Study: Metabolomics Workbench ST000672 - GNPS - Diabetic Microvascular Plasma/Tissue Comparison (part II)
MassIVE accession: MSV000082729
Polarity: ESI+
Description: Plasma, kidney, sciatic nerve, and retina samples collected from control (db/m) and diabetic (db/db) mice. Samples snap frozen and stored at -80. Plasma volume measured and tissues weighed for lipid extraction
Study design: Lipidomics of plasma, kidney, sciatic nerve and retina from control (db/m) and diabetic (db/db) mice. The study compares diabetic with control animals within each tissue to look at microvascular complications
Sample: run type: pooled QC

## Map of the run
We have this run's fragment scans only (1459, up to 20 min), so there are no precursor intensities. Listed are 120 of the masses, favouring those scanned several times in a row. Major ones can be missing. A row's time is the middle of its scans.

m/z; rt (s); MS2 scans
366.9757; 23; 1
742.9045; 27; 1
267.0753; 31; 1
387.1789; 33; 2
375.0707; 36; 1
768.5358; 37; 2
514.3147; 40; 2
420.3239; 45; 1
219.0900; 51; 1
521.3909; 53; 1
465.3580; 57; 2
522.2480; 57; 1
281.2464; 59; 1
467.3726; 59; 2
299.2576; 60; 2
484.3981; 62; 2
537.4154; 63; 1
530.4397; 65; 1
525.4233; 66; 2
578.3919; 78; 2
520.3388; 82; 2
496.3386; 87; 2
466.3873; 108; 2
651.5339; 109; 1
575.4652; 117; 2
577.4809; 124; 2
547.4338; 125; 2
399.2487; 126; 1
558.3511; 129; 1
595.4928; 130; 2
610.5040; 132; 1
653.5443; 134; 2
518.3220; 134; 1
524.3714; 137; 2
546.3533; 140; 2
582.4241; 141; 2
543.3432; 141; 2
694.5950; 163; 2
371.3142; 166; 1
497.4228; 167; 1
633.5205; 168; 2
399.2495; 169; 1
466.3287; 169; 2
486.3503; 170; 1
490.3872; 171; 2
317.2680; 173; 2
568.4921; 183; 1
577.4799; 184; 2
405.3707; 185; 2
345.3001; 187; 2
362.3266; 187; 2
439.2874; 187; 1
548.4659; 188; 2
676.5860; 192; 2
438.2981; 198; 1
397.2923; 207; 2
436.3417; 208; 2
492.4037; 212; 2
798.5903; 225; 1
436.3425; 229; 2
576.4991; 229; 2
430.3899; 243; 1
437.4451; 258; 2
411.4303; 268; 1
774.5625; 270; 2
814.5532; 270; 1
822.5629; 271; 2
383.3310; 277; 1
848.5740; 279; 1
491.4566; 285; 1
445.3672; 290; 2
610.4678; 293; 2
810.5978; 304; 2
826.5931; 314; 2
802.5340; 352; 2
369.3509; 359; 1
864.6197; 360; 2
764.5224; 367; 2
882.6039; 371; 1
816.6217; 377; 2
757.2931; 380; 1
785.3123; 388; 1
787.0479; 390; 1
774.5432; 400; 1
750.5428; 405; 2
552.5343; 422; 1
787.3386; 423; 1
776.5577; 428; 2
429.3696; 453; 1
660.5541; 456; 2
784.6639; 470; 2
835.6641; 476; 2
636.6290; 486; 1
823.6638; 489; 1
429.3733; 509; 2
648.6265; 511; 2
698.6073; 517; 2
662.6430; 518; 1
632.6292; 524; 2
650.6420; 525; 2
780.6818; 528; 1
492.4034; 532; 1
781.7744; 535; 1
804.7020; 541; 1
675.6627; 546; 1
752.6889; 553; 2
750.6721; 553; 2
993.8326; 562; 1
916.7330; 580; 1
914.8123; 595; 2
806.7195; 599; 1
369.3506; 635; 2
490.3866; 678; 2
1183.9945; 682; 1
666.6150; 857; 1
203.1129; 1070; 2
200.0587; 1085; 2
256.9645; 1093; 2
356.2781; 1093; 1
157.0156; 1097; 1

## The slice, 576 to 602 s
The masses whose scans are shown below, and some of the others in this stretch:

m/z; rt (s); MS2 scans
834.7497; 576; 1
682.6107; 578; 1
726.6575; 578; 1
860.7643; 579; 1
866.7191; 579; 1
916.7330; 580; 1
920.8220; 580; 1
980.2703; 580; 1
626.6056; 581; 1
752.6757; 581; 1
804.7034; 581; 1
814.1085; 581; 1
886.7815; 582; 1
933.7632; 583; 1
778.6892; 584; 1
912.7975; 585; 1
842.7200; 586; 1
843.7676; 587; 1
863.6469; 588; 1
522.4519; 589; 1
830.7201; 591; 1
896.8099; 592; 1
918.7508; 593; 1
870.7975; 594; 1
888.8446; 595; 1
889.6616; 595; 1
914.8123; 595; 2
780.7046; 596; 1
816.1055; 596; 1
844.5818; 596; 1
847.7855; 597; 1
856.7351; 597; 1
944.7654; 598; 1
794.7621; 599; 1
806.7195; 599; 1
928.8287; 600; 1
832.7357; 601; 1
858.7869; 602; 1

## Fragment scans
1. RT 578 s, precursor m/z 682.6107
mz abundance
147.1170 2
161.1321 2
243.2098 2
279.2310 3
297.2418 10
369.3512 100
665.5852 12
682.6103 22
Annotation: Lipid CE 18:2;O (C45H76O3, [M+NH4]+); chains and positions are not fixed.
Assigned peaks:
  297.2418: C18H33O3+
  369.3512: C27H45+
  665.5852: C45H77O3+
  682.6103: C45H80NO3+ precursor

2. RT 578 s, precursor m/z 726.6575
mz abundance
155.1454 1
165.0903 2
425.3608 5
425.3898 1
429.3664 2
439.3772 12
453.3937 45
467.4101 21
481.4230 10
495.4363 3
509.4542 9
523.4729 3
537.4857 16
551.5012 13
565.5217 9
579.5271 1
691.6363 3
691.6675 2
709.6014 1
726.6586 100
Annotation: Level 3: TG 41:0 | C44H84O6 | [M+NH4]+.
Assigned peaks:
  165.0903: C10H13O2+
  425.3608: C26H49O4+
  439.3772: C27H51O4+
  453.3937: C28H53O4+
  467.4101: C29H55O4+
  481.4230: C30H57O4+
  509.4542: C32H61O4+
  523.4729: C33H63O4+
  537.4857: C34H65O4+
  551.5012: C35H67O4+
  565.5217: C36H69O4+
  726.6586: C44H88NO6+ precursor

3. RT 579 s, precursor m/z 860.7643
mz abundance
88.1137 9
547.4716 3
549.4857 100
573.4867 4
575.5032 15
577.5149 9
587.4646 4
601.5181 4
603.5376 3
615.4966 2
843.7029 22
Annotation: C54H102NO6+; most likely C54H98O6 as [M+NH4]+. No structure assigned. Class: Glycerolipids.
Assigned peaks:
  549.4857: C35H65O4+
  575.5032: C37H67O4+
  601.5181: C39H69O4+

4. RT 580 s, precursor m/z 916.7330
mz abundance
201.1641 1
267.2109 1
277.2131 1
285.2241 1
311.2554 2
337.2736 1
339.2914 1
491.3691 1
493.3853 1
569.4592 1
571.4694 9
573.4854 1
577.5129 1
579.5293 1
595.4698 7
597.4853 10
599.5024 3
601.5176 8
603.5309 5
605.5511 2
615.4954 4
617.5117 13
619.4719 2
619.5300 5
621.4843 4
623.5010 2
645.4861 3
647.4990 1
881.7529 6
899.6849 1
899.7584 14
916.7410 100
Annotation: [M+NH4]+ of TG 56:10, C59H94O6 (rule-based lipid annotation).
Assigned peaks:
  267.2109: C20H27+
  337.2736: C21H37O3+
  339.2914: C21H39O3+
  491.3691: C37H47+
  569.4592: C37H61O4+
  571.4694: C37H63O4+
  573.4854: C37H65O4+
  595.4698: C39H63O4+
  597.4853: C39H65O4+
  599.5024: C39H67O4+
  601.5176: C39H69O4+
  605.5511: C39H73O4+
  615.4954: C39H67O5+
  617.5117: C39H69O5+
  619.4719: C41H63O4+
  619.5300: C39H71O5+
  623.5010: C41H67O4+
  645.4861: C43H65O4+
  916.7410: C59H98NO6+ precursor

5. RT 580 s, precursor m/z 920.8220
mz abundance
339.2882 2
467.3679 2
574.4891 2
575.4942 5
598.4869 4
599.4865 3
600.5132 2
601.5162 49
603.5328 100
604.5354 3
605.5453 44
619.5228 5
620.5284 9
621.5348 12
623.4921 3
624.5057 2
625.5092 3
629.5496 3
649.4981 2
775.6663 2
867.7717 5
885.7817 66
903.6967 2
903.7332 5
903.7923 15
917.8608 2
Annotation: Ion formula probably C57H110NO7+.

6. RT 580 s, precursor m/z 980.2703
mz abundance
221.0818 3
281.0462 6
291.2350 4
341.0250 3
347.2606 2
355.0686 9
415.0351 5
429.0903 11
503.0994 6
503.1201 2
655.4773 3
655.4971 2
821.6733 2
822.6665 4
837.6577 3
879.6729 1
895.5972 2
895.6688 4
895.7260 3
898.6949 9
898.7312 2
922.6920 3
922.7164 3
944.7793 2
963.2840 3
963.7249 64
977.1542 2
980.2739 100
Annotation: Reads as siloxane background ion. A better scan would help confirm this.

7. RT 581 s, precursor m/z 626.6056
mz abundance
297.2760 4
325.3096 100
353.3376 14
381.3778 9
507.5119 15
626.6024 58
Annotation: Ranked ion formulas (unconfirmed): C39H80NO4+, score 0.74. Assuming C39H80NO4+: fragments: 507.5119 C34H67O2+, 325.3096 C21H41O2+.

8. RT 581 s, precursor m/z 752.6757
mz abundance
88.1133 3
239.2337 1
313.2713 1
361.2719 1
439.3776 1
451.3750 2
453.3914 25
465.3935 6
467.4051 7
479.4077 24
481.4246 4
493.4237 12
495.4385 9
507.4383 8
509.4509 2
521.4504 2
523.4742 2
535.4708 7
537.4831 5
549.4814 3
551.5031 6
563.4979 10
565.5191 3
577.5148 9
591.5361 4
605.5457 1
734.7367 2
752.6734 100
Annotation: Ion formula C46H90NO6+; adduct and structure open. A better scan would help confirm this.
Assigned peaks:
  439.3776: C27H51O4+
  465.3935: C29H53O4+
  479.4077: C30H55O4+
  481.4246: C30H57O4+
  493.4237: C31H57O4+
  495.4385: C31H59O4+
  523.4742: C33H63O4+
  535.4708: C34H63O4+
  551.5031: C35H67O4+
  565.5191: C36H69O4+
  591.5361: C38H71O4+
  752.6734: C46H90NO6+ precursor

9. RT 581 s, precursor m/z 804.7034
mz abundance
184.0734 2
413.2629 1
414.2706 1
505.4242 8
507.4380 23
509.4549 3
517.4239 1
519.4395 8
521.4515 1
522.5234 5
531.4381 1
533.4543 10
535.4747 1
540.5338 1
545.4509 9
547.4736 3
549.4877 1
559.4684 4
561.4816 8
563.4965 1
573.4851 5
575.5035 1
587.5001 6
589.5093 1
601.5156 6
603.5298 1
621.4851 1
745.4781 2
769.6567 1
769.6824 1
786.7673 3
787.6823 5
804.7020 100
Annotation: Precursor ion composition C50H94NO6+; no structure assigned.
Assigned peaks:
  505.4242: C32H57O4+
  509.4549: C32H61O4+
  517.4239: C33H57O4+
  519.4395: C33H59O4+
  522.5234: C34H68NO2+
  533.4543: C34H61O4+
  535.4747: C34H63O4+
  540.5338: C34H70NO3+
  547.4736: C35H63O4+
  573.4851: C37H65O4+
  575.5035: C37H67O4+
  787.6823: C50H91O6+
  804.7020: C50H94NO6+ precursor

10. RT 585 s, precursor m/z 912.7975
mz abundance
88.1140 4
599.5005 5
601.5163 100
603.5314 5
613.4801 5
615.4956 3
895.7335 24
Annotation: C58H106NO6+; most likely C58H102O6 as [M+NH4]+. No structure assigned. Class: Glycerolipids.
Assigned peaks:
  601.5163: C39H69O4+
  613.4801: C39H65O5+

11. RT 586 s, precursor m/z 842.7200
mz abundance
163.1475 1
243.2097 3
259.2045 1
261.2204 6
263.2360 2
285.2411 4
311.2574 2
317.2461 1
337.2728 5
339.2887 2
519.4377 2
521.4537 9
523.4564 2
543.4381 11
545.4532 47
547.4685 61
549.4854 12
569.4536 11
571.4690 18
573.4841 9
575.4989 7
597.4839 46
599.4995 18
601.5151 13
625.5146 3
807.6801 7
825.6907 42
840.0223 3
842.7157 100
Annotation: Level 4: C53H96NO6+.
Assigned peaks:
  243.2097: C18H27+
  261.2204: C18H29O+
  285.2411: C17H33O3+
  337.2728: C21H37O3+
  549.4854: C35H65O4+
  842.7157: C53H96NO6+ precursor

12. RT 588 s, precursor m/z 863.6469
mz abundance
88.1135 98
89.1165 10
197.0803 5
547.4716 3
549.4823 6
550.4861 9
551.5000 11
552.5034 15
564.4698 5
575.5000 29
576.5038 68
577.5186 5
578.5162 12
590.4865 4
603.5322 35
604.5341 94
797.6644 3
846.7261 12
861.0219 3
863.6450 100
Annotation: Ion formula probably C53H92KO6+. This ion alone may not settle the call.
Assigned peaks:
  197.0803: C10H13O4+
  549.4823: C37H66K+
  575.5000: C39H68K+
  576.5038: C39H69K+•
  577.5186: C37H69O4+
  578.5162: C39H71K+•
  603.5322: C39H71O4+
  604.5341: C41H73K+•
  863.6450: C53H92KO6+ precursor

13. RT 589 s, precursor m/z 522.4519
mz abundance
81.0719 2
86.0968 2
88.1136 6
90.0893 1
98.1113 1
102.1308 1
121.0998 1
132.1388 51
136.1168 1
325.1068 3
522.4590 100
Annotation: Ranked ion formulas (unconfirmed): C32H60NO4+, score 0.28. By mass alone: 132.1388 C7H18NO+.

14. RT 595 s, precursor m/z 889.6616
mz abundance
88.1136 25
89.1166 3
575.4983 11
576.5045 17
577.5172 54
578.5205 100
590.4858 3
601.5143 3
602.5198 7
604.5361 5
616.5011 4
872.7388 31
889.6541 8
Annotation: Ion formula probably C55H94KO6+.
Assigned peaks:
  575.4983: C39H68K+
  576.5045: C39H69K+•
  577.5172: C37H69O4+
  578.5205: C39H71K+•

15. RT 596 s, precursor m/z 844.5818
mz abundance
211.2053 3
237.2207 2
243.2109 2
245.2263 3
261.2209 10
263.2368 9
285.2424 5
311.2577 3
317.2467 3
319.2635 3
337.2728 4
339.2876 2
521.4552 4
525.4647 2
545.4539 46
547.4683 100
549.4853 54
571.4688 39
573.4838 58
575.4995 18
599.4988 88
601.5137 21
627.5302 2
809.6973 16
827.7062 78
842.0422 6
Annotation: Ion formula probably C49H83NO8P+.
Assigned peaks:
  261.2209: C18H29O+
  263.2368: C18H31O+
  285.2424: C17H33O3+
  337.2728: C21H37O3+
  521.4552: C33H61O4+
  545.4539: C35H61O4+
  549.4853: C35H65O4+

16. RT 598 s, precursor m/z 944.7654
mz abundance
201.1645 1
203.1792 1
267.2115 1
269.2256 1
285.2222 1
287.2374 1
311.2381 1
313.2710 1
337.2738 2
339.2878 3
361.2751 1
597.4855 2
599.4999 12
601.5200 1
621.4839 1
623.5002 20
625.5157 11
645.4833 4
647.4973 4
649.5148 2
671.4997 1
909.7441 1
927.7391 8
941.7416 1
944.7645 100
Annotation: Ion formula probably C59H103NNaO6+. This ion alone may not settle the call.
Assigned peaks:
  203.1792: C15H23+
  287.2374: C20H31O+
  599.4999: C37H68NaO4+
  621.4839: C39H66NaO4+
  623.5002: C39H68NaO4+
  625.5157: C39H70NaO4+
  645.4833: C41H66NaO4+
  649.5148: C41H70NaO4+
  671.4997: C43H68NaO4+
  927.7391: C59H100NaO6+
  944.7645: C59H103NNaO6+ precursor

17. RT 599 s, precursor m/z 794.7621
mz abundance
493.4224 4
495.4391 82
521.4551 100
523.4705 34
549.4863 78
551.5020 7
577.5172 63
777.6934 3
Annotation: Ion formula probably C50H100NO5+. A better scan would help confirm this. Much of the strong signal is not assigned to this ion.

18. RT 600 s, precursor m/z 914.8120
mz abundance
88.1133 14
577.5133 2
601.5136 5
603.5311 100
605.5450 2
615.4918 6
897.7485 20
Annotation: Ion formula probably C58H108NO6+. A better scan would help confirm this.

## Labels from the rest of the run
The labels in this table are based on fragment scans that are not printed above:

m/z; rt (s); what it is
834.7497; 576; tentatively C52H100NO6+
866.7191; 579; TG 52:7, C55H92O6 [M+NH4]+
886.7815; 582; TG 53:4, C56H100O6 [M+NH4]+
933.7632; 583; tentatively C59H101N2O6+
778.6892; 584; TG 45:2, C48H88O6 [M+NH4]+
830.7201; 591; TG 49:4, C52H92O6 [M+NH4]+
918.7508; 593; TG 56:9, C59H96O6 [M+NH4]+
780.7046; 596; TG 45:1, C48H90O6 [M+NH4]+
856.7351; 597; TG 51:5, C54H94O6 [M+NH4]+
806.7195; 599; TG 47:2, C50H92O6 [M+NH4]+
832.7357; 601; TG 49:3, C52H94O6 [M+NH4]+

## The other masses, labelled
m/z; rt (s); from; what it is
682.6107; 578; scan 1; CE 18:2;O, C45H76O3 [M+NH4]+
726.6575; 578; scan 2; TG 41:0, C44H84O6 [M+NH4]+
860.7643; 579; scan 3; probably C54H98O6 [M+NH4]+
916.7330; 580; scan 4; TG 56:10, C59H94O6 [M+NH4]+
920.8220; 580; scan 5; tentatively C57H110NO7+
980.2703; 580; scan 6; probably a siloxane background ion
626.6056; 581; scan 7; unknown
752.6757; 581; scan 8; probably C46H90NO6+
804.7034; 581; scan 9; C50H94NO6+
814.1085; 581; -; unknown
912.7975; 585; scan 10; probably C58H102O6 [M+NH4]+
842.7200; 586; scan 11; C53H96NO6+
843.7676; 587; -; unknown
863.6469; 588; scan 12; tentatively C53H92KO6+
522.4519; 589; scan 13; unknown
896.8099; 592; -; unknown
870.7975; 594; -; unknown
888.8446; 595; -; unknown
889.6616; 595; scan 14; tentatively C55H94KO6+
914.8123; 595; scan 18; tentatively C58H108NO6+
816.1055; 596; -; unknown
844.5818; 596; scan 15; tentatively C49H83NO8P+
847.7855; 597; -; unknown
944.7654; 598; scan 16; tentatively C59H103NNaO6+
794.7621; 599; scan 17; tentatively C50H100NO5+ (the spectrum may be mixed)
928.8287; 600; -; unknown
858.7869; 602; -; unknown